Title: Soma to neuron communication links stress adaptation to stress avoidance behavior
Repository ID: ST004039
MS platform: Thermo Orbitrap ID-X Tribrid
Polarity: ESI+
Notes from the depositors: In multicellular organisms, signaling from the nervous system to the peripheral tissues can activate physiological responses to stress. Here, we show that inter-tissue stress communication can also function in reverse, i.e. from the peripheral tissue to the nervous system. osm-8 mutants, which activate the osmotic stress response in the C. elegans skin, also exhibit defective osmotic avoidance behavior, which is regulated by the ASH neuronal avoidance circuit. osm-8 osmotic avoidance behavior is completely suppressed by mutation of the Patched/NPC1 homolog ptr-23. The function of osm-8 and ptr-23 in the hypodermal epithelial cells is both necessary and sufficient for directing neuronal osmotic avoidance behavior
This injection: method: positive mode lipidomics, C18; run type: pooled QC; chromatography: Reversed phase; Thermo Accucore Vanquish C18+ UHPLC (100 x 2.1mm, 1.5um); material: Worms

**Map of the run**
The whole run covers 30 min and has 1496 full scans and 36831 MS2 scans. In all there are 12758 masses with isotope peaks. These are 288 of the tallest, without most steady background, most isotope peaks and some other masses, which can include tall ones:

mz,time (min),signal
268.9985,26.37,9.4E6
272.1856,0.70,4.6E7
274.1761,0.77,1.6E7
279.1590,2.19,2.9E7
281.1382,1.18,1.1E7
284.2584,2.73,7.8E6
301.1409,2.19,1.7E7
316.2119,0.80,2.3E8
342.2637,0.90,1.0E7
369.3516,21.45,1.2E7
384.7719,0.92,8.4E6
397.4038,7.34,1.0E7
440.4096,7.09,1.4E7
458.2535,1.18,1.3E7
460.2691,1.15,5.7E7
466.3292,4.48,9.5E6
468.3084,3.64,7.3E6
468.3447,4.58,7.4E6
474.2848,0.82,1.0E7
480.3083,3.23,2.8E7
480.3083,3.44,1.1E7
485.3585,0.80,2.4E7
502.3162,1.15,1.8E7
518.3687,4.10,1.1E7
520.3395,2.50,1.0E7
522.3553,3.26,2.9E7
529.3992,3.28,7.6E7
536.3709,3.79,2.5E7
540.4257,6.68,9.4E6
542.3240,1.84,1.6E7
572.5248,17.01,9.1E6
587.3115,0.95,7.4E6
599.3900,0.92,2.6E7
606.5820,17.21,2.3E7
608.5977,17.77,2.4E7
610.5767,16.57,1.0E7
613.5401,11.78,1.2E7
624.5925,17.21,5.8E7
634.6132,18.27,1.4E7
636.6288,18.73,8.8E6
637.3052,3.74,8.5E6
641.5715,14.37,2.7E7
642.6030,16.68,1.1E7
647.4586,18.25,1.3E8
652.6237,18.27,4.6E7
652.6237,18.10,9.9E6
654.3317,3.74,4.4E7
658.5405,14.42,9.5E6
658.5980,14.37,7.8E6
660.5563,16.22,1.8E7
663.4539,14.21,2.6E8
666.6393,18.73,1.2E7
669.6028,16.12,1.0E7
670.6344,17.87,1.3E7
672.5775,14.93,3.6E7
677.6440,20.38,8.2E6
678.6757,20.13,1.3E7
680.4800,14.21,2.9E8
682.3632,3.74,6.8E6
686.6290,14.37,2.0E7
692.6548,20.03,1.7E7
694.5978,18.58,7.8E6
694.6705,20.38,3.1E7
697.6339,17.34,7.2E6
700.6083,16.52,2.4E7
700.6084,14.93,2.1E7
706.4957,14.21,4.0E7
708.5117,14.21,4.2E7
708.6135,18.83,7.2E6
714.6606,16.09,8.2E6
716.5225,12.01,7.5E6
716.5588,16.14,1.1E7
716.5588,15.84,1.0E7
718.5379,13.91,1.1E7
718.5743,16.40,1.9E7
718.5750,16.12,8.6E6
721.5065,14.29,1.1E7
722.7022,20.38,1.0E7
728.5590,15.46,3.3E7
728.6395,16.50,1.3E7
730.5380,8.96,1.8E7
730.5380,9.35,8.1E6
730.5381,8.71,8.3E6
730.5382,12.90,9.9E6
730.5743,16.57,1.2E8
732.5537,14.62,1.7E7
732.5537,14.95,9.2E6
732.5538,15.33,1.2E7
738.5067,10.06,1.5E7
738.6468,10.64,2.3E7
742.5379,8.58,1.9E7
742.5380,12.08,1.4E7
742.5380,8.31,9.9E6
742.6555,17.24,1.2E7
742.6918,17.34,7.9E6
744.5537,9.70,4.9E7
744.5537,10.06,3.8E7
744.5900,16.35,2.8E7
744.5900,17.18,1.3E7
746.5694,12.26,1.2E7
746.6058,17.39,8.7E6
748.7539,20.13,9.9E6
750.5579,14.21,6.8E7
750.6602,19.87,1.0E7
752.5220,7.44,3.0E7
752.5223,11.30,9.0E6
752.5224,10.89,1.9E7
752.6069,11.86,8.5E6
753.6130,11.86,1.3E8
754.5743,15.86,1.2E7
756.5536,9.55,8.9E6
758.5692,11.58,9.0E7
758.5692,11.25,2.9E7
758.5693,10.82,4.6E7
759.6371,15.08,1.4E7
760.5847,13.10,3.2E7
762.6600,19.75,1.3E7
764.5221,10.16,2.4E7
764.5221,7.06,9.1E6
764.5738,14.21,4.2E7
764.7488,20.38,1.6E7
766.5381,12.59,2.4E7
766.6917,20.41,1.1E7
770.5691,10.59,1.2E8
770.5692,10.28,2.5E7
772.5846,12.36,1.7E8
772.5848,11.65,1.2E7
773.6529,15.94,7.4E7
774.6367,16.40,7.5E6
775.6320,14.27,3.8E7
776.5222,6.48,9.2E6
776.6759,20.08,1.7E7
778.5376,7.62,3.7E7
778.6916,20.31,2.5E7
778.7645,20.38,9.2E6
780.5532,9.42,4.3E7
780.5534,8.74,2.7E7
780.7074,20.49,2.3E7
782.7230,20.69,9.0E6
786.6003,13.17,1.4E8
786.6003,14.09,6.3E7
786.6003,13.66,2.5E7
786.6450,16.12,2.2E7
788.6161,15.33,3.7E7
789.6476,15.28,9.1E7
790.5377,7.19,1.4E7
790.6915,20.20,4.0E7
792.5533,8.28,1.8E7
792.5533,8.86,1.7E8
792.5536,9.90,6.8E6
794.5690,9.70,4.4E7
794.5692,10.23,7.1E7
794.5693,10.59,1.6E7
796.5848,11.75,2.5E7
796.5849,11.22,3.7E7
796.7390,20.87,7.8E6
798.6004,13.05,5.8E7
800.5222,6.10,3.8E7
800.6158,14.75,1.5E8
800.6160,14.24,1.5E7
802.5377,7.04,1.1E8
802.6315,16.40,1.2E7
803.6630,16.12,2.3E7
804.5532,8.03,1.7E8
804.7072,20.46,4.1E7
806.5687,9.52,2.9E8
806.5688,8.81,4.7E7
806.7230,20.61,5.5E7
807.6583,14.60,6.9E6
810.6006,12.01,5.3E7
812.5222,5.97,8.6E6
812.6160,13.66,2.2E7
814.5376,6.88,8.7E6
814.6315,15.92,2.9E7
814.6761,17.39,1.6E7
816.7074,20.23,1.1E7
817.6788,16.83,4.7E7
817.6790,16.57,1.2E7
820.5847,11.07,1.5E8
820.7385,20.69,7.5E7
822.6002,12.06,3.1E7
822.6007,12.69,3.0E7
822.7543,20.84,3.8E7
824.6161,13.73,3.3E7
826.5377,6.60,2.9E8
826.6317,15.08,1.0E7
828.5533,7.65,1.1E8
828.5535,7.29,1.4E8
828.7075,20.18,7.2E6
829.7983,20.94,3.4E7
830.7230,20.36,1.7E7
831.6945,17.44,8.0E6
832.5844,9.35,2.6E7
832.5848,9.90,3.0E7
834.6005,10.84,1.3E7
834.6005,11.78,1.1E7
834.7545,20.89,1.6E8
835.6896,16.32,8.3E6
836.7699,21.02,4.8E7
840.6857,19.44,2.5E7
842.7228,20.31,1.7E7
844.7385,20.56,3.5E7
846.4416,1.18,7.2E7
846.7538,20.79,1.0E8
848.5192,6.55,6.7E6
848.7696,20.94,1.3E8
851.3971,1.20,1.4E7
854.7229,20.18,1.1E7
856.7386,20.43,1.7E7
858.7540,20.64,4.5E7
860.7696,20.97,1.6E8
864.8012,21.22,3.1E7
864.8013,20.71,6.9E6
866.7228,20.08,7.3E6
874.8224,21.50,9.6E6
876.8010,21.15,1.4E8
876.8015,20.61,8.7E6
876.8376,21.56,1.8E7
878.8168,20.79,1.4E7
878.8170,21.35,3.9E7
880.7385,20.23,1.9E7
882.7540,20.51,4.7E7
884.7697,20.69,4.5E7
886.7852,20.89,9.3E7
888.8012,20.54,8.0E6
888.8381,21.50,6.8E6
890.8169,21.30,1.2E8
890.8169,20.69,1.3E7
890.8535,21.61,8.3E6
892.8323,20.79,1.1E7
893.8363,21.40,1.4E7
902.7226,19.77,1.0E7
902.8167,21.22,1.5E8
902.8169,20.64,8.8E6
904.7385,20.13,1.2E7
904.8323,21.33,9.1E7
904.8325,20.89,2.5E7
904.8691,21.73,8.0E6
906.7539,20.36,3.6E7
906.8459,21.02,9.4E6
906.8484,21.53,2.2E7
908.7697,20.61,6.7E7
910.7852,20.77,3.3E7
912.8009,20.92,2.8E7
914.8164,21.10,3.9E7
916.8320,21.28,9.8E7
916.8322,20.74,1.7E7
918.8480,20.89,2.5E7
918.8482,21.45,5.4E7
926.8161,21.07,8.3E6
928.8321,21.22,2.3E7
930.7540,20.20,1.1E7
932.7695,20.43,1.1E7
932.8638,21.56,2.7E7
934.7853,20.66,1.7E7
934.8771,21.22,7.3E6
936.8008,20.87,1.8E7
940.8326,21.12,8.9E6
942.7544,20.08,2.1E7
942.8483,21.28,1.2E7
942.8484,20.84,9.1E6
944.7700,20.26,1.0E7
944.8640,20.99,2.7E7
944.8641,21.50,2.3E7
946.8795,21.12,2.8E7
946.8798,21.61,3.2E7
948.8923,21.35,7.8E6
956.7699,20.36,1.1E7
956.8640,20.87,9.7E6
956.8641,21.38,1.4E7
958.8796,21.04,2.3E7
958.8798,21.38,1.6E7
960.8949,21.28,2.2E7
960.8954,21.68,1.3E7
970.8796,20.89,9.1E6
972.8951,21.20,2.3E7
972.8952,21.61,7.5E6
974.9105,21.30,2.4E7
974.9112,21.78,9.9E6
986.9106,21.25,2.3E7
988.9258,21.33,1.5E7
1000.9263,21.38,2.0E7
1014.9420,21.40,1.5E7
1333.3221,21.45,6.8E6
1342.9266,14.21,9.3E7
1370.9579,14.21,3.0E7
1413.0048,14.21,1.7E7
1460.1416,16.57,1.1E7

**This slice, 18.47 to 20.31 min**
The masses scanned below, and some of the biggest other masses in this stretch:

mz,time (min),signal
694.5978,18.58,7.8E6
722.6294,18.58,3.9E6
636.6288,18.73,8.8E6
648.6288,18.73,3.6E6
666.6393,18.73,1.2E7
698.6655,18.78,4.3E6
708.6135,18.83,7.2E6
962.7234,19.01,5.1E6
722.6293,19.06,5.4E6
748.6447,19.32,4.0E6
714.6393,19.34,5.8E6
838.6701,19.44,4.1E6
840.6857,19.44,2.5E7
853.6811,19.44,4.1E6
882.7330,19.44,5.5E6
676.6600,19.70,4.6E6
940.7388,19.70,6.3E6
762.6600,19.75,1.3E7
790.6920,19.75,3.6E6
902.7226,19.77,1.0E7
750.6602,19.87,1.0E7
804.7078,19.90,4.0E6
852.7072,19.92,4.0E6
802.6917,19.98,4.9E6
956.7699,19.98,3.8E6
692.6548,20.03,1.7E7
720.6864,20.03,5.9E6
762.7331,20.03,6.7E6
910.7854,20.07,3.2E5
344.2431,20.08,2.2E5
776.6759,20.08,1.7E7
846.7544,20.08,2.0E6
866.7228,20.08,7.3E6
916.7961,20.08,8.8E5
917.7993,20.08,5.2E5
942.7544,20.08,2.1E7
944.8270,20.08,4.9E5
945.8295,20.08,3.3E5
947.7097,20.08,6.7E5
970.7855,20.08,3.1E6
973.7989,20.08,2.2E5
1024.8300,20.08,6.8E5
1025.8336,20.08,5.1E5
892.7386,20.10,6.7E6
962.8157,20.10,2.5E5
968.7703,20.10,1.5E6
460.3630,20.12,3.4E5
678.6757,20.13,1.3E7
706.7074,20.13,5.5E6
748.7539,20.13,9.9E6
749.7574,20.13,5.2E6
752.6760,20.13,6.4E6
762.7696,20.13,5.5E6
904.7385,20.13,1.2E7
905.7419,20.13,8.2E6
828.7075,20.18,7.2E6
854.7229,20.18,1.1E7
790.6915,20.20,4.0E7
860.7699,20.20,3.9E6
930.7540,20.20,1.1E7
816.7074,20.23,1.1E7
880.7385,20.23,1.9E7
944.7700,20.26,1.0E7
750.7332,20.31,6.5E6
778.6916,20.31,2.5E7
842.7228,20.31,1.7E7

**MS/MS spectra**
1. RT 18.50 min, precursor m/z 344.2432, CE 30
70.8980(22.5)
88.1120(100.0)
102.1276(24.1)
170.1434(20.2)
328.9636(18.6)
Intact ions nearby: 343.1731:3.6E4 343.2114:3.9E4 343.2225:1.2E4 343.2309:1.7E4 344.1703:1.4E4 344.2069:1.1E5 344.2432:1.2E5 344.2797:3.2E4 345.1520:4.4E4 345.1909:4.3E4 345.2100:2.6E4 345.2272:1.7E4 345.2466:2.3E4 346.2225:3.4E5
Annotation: The ion is C18H34NO5+.
Assigned peaks:
102.1276 C6H16N+
88.1120 C5H14N+

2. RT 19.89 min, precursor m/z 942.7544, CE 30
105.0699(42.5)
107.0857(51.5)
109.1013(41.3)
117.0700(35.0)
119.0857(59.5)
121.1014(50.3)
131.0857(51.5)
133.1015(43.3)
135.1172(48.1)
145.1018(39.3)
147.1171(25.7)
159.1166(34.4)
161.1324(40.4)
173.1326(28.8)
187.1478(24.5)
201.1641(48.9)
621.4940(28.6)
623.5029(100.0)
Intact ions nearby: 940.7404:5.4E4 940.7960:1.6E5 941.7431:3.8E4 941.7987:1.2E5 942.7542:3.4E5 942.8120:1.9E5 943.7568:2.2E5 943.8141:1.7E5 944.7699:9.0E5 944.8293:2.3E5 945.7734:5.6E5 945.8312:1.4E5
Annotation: The ion is C61H100NO6+. Likely class: Glycerolipids.
Assigned peaks:
623.5029 C41H67O4+
621.4940 C37H67NO6+•
201.1641 C15H21+
187.1478 C14H19+
173.1326 C13H17+
161.1324 C12H17+
159.1166 C12H15+
147.1171 C11H15+
145.1018 C11H13+
135.1172 C10H15+
133.1015 C10H13+
131.0857 C10H11+
121.1014 C9H13+
119.0857 C9H11+
117.0700 C9H9+
109.1013 C8H13+
107.0857 C8H11+
105.0699 C8H9+

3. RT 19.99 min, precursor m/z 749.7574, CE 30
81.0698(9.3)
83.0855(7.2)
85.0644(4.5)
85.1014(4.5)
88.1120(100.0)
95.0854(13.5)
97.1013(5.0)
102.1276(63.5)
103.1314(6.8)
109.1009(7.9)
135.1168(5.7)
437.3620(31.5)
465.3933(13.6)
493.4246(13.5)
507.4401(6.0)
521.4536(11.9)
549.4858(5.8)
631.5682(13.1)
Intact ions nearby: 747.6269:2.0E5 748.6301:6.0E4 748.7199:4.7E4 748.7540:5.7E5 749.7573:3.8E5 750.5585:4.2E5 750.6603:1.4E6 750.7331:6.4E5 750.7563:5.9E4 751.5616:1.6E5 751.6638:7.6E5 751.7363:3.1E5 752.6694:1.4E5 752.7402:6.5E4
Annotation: Tentative composition C49H98NO3+. The selected precursor is its M+1 isotope peak.

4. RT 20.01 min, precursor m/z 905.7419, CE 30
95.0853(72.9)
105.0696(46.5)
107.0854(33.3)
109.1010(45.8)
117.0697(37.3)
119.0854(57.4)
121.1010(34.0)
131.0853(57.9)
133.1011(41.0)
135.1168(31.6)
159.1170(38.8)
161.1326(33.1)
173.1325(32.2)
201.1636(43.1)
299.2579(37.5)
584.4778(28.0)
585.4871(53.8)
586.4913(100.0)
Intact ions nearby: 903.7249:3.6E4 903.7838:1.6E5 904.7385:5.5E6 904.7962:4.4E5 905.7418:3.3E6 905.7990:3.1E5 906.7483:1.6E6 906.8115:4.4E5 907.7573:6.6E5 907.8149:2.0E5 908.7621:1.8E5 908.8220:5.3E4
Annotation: The ion is C58H98NO6+. The selected precursor is its M+1 isotope peak.

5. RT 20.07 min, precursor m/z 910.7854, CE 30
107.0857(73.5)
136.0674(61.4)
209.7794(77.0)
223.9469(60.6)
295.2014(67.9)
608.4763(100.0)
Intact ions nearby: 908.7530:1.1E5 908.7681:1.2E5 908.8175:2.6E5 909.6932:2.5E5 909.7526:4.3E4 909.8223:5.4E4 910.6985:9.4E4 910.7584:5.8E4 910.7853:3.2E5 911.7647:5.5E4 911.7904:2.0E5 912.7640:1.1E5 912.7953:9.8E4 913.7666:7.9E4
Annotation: Tentative composition C58H104NO6+.

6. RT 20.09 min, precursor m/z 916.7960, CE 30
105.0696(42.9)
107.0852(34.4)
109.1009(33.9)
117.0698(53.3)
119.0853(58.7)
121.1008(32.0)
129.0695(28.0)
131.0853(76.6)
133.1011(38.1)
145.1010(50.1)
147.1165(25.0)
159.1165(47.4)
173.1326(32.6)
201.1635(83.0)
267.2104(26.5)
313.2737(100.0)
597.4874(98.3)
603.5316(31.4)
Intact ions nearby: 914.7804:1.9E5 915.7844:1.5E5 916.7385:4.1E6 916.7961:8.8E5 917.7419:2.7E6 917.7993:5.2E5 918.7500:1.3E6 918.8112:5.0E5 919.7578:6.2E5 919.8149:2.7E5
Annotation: Tentative composition C57H106NO7+. The spectrum may be mixed.
Assigned peaks:
313.2737 C19H37O3+
267.2104 C20H27+
201.1635 C15H21+
173.1326 C13H17+
159.1165 C12H15+
147.1165 C11H15+
145.1010 C11H13+
133.1011 C10H13+
131.0853 C10H11+
129.0695 C10H9+
121.1008 C9H13+
119.0853 C9H11+
117.0698 C9H9+
109.1009 C8H13+
107.0852 C8H11+
105.0696 C8H9+

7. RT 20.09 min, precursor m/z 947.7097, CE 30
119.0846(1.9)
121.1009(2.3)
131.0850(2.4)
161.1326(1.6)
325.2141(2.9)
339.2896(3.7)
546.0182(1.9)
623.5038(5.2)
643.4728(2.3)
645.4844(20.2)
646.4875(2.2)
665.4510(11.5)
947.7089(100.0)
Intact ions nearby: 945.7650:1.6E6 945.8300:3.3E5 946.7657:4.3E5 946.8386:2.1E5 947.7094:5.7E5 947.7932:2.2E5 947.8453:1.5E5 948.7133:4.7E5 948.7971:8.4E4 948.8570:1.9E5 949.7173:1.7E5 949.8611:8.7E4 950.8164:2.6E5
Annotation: Ion C61H96NaO6+, likely [M+Na]+ of C61H96O6; structure open. Likely class: Glycerolipids.
Assigned peaks:
947.7089 precursor
665.4510 C43H62NaO4+
645.4844 C41H66NaO4+
643.4728 C43H63O4+
623.5038 C41H67O4+
339.2896 C21H39O3+
325.2141 C20H30NaO2+
161.1326 C12H17+
131.0850 C10H11+
121.1009 C9H13+
119.0846 C9H11+

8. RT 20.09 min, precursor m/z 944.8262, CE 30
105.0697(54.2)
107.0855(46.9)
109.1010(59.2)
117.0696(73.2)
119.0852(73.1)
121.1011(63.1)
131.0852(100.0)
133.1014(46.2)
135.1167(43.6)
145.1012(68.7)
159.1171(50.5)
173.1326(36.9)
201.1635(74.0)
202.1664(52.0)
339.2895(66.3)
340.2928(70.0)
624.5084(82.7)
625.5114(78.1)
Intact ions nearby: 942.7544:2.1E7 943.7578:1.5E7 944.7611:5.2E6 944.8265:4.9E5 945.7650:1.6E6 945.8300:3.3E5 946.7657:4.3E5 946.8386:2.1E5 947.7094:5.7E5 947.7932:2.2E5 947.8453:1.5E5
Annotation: By mass alone: 173.1326 C13H17+, 145.1012 C11H13+, 135.1167 C10H15+, 133.1014 C10H13+, 131.0852 C10H11+, 121.1011 C9H13+, 119.0852 C9H11+, 117.0696 C9H9+, 109.1010 C8H13+, 107.0855 C8H11+, 105.0697 C8H9+. The spectrum may be mixed.

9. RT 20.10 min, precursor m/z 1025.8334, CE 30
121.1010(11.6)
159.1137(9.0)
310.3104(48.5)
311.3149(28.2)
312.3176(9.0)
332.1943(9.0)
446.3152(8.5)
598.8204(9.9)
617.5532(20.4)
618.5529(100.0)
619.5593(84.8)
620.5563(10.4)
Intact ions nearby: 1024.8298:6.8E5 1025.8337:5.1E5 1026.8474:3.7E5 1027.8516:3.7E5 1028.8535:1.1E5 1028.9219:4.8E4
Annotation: The ion is C60H115NO9P+. The selected precursor is its M+1 isotope peak.

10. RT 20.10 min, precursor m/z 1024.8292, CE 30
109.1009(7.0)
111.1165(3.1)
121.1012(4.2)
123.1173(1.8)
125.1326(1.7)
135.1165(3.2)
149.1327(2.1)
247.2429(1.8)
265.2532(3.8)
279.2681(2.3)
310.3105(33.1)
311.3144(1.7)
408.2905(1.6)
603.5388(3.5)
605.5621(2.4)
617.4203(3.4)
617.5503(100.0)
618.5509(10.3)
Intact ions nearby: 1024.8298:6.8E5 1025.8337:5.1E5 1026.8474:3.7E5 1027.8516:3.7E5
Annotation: Ion C60H115NO9P+, likely [M+H]+ of C60H114NO9P; structure open. Likely class: Glycerophospholipids.
Possible structures for C60H114NO9P [M+H]+ (probability):
0.06 CCCCCCCCC=CCCCCCCCC(=O)OC(COC(=O)CCCCCCCC=CCCCCCCCCC)COP(=O)(O)OCCNC(=O)CCCCCCCCCCCCCCCCC (in silico)
0.05 CCCCCCCCC=CCCCCCCCC(=O)OCC(COP(=O)(O)OCCNC(=O)CCCCCCCCCCCCCCCCC)OC(=O)CCCCCCCC=CCCCCCCCCC (in silico)
0.89 not listed
Assigned peaks:
617.5503 C40H73O4+
310.3105 C20H40NO+
121.1012 C9H13+
109.1009 C8H13+

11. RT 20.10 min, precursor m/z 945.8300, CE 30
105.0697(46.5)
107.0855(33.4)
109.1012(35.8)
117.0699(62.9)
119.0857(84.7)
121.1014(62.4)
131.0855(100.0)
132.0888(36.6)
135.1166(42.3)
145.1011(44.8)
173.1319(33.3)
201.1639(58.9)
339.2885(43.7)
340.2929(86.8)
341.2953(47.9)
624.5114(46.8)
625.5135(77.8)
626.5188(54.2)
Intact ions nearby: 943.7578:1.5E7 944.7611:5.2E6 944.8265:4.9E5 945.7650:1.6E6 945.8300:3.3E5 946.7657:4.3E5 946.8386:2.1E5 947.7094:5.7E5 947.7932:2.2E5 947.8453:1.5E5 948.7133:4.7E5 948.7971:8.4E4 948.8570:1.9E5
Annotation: Tentative composition C63H109O5+. The spectrum may be mixed.
Assigned peaks:
624.5114 C41H68O4+•
339.2885 C21H39O3+
201.1639 C15H21+
173.1319 C13H17+
145.1011 C11H13+
135.1166 C10H15+
131.0855 C10H11+
121.1014 C9H13+
119.0857 C9H11+
117.0699 C9H9+
109.1012 C8H13+
107.0855 C8H11+
105.0697 C8H9+

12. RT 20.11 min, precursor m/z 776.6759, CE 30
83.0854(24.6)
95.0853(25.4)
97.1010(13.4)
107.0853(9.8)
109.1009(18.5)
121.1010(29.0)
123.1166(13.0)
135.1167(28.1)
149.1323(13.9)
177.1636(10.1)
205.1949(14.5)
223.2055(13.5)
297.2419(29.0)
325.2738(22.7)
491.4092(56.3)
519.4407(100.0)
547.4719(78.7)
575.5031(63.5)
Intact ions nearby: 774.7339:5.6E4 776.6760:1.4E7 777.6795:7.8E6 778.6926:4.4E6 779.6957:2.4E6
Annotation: Lipid: TG 45:3 (C48H86O6, [M+NH4]+).
Assigned peaks:
575.5031 C37H67O4+
547.4719 C35H63O4+
519.4407 C33H59O4+
491.4092 C31H55O4+
325.2738 C20H37O3+
297.2419 C18H33O3+
223.2055 C15H27O+
205.1949 C15H25+
177.1636 C13H21+
149.1323 C11H17+
135.1167 C10H15+
123.1166 C9H15+
121.1010 C9H13+
109.1009 C8H13+
107.0853 C8H11+
97.1010 C7H13+
95.0853 C7H11+
83.0854 C6H11+

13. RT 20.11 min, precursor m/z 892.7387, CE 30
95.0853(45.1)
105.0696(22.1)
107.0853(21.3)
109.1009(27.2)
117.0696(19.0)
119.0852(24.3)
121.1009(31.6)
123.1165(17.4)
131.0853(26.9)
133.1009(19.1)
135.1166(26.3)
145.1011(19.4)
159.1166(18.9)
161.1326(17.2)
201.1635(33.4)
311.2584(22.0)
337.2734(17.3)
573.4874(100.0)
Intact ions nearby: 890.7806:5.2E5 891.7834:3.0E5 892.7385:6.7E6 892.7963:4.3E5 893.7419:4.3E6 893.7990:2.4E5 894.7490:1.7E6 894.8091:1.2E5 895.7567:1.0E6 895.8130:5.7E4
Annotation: [M+NH4]+ of TG 54:8, C57H94O6 (rule-based lipid annotation). Only the total of carbons and double bonds is known.
Assigned peaks:
573.4874 C37H65O4+
337.2734 C21H37O3+
311.2584 C19H35O3+
201.1635 C15H21+
161.1326 C12H17+
159.1166 C12H15+
145.1011 C11H13+
135.1166 C10H15+
133.1009 C10H13+
131.0853 C10H11+
123.1165 C9H15+
121.1009 C9H13+
119.0852 C9H11+
117.0696 C9H9+
109.1009 C8H13+
107.0853 C8H11+
105.0696 C8H9+
95.0853 C7H11+

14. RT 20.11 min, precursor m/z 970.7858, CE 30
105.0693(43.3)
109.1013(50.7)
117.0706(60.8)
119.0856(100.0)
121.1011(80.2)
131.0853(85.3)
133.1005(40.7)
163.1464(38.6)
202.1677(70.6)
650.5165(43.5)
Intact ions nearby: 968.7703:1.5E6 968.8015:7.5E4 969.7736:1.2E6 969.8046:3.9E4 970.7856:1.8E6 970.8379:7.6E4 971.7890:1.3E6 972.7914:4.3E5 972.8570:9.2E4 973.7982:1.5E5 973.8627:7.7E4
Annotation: Ion C63H104NO6+, likely [M+NH4]+ of C63H100O6; structure open. Likely class: Glycerolipids.
Assigned peaks:
133.1005 C10H13+
131.0853 C10H11+
121.1011 C9H13+
119.0856 C9H11+
117.0706 C9H9+
109.1013 C8H13+
105.0693 C8H9+

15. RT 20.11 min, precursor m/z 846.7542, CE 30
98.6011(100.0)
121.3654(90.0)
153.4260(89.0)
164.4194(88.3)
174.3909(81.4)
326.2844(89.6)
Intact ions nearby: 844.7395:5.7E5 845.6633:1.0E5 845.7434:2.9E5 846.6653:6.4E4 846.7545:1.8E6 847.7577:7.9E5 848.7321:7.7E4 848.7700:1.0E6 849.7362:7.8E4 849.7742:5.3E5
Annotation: Tentative composition C53H100NO6+. This scan alone may not settle the call.

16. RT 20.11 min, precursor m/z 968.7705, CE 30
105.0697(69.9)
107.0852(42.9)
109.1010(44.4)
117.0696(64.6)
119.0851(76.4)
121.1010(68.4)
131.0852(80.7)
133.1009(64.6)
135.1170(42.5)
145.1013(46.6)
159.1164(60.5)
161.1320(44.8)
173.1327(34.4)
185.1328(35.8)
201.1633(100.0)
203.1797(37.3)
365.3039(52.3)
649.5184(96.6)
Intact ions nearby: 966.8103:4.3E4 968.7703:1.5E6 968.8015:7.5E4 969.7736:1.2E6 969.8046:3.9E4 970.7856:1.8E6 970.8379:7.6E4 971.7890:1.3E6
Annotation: The ion is C63H102NO6+. Likely class: Glycerolipids.
Assigned peaks:
649.5184 C43H69O4+
365.3039 C23H41O3+
203.1797 C15H23+
201.1633 C15H21+
185.1328 C14H17+
173.1327 C13H17+
161.1320 C12H17+
159.1164 C12H15+
145.1013 C11H13+
135.1170 C10H15+
133.1009 C10H13+
131.0852 C10H11+
121.1010 C9H13+
119.0851 C9H11+
117.0696 C9H9+
109.1010 C8H13+
107.0852 C8H11+
105.0697 C8H9+

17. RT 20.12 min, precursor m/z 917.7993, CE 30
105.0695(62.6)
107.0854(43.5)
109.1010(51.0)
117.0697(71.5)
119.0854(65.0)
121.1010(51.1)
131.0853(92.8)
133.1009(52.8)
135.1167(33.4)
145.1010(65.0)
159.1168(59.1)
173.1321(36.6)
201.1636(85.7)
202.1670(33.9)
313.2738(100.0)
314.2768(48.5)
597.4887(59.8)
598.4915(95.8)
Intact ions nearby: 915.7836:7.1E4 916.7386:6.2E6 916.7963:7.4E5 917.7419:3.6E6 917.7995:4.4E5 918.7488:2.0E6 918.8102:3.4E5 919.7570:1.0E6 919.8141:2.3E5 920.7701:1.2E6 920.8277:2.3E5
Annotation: Tentative composition C57H106NO7+. The spectrum may be mixed.

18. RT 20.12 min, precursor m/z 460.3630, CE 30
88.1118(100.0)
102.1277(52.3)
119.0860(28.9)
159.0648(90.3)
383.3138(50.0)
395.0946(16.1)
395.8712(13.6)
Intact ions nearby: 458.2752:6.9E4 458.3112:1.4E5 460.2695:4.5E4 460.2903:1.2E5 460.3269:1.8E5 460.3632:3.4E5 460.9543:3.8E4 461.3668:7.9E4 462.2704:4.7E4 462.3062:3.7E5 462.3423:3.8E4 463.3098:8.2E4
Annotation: The ion is C25H50NO6+.
Assigned peaks:
159.0648 C7H11O4+
119.0860 C9H11+

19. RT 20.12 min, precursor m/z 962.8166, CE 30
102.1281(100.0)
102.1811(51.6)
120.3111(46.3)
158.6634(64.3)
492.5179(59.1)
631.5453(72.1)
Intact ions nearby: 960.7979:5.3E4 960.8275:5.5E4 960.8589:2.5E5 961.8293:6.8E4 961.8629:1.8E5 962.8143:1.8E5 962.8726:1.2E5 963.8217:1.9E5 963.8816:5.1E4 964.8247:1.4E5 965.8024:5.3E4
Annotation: Tentative composition C62H108NO6+.

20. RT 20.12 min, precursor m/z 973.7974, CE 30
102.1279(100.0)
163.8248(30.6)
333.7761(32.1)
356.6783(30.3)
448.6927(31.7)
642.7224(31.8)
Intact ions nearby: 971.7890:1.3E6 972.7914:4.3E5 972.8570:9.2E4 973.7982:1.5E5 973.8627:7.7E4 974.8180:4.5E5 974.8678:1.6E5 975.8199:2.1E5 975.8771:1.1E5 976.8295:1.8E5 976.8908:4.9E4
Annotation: Tentative composition C62H105N2O6+. This ion alone may not settle the call.

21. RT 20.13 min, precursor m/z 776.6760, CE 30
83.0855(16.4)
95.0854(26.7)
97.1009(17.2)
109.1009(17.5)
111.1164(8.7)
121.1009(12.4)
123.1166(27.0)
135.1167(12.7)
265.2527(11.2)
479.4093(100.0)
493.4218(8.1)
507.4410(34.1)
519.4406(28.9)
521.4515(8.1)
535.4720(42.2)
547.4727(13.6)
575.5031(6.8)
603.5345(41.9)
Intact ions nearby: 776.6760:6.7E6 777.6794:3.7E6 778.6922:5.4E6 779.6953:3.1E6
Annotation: [M+NH4]+ of TG 45:3, C48H86O6 (rule-based lipid annotation). Only the total of carbons and double bonds is known.
Assigned peaks:
603.5345 C39H71O4+
575.5031 C37H67O4+
547.4727 C35H63O4+
535.4720 C34H63O4+
519.4406 C33H59O4+
507.4410 C32H59O4+
479.4093 C30H55O4+
265.2527 C18H33O+
135.1167 C10H15+
123.1166 C9H15+
121.1009 C9H13+
111.1164 C8H15+
109.1009 C8H13+
97.1009 C7H13+
95.0854 C7H11+
83.0855 C6H11+

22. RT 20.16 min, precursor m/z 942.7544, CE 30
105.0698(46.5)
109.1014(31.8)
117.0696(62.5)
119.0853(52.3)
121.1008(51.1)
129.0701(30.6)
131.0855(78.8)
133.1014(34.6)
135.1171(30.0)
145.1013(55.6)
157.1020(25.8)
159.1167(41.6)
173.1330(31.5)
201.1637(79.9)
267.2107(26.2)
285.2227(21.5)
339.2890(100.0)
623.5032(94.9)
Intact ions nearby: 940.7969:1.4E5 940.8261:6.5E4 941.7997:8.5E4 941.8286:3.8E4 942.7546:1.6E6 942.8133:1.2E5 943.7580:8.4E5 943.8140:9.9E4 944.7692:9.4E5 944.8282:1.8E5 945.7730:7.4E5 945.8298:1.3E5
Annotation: Comes out with scan 7, and the two masses fit one molecule, C61H96O6, as [M+Na]+ there and [M+NH4]+ here. [M+NH4]+ of TG 58:11, C61H96O6 (rule-based lipid annotation).
Assigned peaks:
623.5032 C41H67O4+
339.2890 C21H39O3+
267.2107 C20H27+
201.1637 C15H21+
173.1330 C13H17+
159.1167 C12H15+
145.1013 C11H13+
135.1171 C10H15+
133.1014 C10H13+
131.0855 C10H11+
129.0701 C10H9+
121.1008 C9H13+
119.0853 C9H11+
117.0696 C9H9+
109.1014 C8H13+
105.0698 C8H9+

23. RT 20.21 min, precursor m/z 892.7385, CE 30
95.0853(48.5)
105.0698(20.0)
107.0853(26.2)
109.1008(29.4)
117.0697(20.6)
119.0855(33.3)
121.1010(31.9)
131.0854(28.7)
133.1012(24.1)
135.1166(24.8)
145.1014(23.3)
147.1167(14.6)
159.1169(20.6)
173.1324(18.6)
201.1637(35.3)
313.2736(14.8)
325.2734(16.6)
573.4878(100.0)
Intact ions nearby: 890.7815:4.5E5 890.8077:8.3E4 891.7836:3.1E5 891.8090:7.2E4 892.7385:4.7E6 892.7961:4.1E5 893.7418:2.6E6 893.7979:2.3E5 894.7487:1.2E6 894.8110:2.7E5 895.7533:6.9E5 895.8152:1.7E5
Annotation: Tentative composition C57H98NO6+.
Assigned peaks:
573.4878 C37H65O4+
325.2734 C20H37O3+
313.2736 C19H37O3+
201.1637 C15H21+
173.1324 C13H17+
159.1169 C12H15+
147.1167 C11H15+
145.1014 C11H13+
135.1166 C10H15+
133.1012 C10H13+
131.0854 C10H11+
121.1010 C9H13+
119.0855 C9H11+
117.0697 C9H9+
109.1008 C8H13+
107.0853 C8H11+
105.0698 C8H9+
95.0853 C7H11+

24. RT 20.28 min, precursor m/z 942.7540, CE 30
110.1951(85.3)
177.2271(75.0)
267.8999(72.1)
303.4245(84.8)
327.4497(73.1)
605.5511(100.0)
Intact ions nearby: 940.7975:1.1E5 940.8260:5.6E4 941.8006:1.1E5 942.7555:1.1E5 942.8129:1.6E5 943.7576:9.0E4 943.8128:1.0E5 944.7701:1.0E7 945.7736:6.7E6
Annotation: Appears at about the same time as scan 7, and the two masses fit one molecule, C61H96O6, as [M+Na]+ there and [M+NH4]+ here. The ion is then C61H100NO6+.

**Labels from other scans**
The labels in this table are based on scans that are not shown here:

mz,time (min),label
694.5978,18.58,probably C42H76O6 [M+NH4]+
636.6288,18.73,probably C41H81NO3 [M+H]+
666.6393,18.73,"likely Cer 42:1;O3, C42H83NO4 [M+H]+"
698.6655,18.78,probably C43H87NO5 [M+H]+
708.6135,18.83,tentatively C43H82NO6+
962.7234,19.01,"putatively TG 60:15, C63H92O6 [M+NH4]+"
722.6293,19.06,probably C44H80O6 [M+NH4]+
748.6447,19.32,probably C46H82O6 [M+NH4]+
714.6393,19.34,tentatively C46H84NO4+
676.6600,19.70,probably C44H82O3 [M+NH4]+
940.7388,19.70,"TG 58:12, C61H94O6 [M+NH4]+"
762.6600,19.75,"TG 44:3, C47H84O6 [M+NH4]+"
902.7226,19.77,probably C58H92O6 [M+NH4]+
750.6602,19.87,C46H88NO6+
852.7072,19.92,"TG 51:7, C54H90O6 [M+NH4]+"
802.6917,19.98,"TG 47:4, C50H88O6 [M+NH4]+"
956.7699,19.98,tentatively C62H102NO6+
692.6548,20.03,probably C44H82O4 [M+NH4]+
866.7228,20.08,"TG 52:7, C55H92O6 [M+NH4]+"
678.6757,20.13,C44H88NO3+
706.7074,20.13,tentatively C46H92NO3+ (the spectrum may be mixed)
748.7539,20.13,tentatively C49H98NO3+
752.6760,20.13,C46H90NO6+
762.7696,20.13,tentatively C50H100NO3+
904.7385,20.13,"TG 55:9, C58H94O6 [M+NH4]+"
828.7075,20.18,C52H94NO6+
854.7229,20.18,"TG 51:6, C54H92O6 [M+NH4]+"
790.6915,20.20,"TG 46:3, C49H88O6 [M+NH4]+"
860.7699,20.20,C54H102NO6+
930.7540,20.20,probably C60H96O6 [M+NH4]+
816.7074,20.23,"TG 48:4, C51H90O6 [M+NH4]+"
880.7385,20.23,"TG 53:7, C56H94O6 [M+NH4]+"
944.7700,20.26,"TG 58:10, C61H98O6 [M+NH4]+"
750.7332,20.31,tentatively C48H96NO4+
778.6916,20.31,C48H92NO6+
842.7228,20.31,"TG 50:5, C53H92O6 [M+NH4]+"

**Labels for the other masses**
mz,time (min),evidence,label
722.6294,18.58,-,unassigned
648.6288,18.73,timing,probably [M+H-H2O]+ of the molecule that gives 666.6393 (likely Cer 42:1;O3)
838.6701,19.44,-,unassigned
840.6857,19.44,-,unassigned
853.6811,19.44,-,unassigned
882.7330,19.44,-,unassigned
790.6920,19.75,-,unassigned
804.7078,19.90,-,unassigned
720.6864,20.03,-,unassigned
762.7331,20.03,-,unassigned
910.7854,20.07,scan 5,tentatively C58H104NO6+
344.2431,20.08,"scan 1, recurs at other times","C18H34NO5+ (perhaps background, or a peak's tail)"
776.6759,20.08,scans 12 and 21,"TG 45:3, C48H86O6 [M+NH4]+"
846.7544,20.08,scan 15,tentatively C53H100NO6+
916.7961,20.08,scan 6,tentatively C57H106NO7+ (the spectrum may be mixed)
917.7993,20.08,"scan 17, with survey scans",probably an isotope peak of 916.7961
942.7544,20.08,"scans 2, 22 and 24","TG 58:11, C61H96O6 [M+NH4]+"
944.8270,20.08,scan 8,unassigned
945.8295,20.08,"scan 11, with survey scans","probably an isotope peak of 944.8270, and not the ion that its scan alone suggests"
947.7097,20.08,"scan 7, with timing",probably [M+Na]+ of the molecule that gives 942.7544 (TG 58:11)
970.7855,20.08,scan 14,probably C63H100O6 [M+NH4]+
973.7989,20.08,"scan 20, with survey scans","probably an isotope peak of 970.7855, and not the ion that its scan alone suggests"
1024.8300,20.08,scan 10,probably C60H114NO9P [M+H]+
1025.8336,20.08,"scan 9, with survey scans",probably an isotope peak of 1024.8300
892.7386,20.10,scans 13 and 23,"TG 54:8, C57H94O6 [M+NH4]+"
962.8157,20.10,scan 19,tentatively C62H108NO6+
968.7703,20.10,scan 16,C63H102NO6+
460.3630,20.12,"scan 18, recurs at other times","C25H50NO6+ (perhaps background, or a peak's tail)"
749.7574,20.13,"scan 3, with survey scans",probably an isotope peak of 748.7539
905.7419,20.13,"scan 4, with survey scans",probably an isotope peak of 904.7385

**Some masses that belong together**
- At 18.73 min, 2 masses probably come from one molecule, likely Cer 42:1;O3 (C42H83NO4): 666.6393 [M+H]+ and 648.6288 [M+H-H2O]+.
- At 20.08 min, 2 masses probably come from one molecule, TG 58:11 (C61H96O6): 942.7544 [M+NH4]+ and 947.7097 [M+Na]+.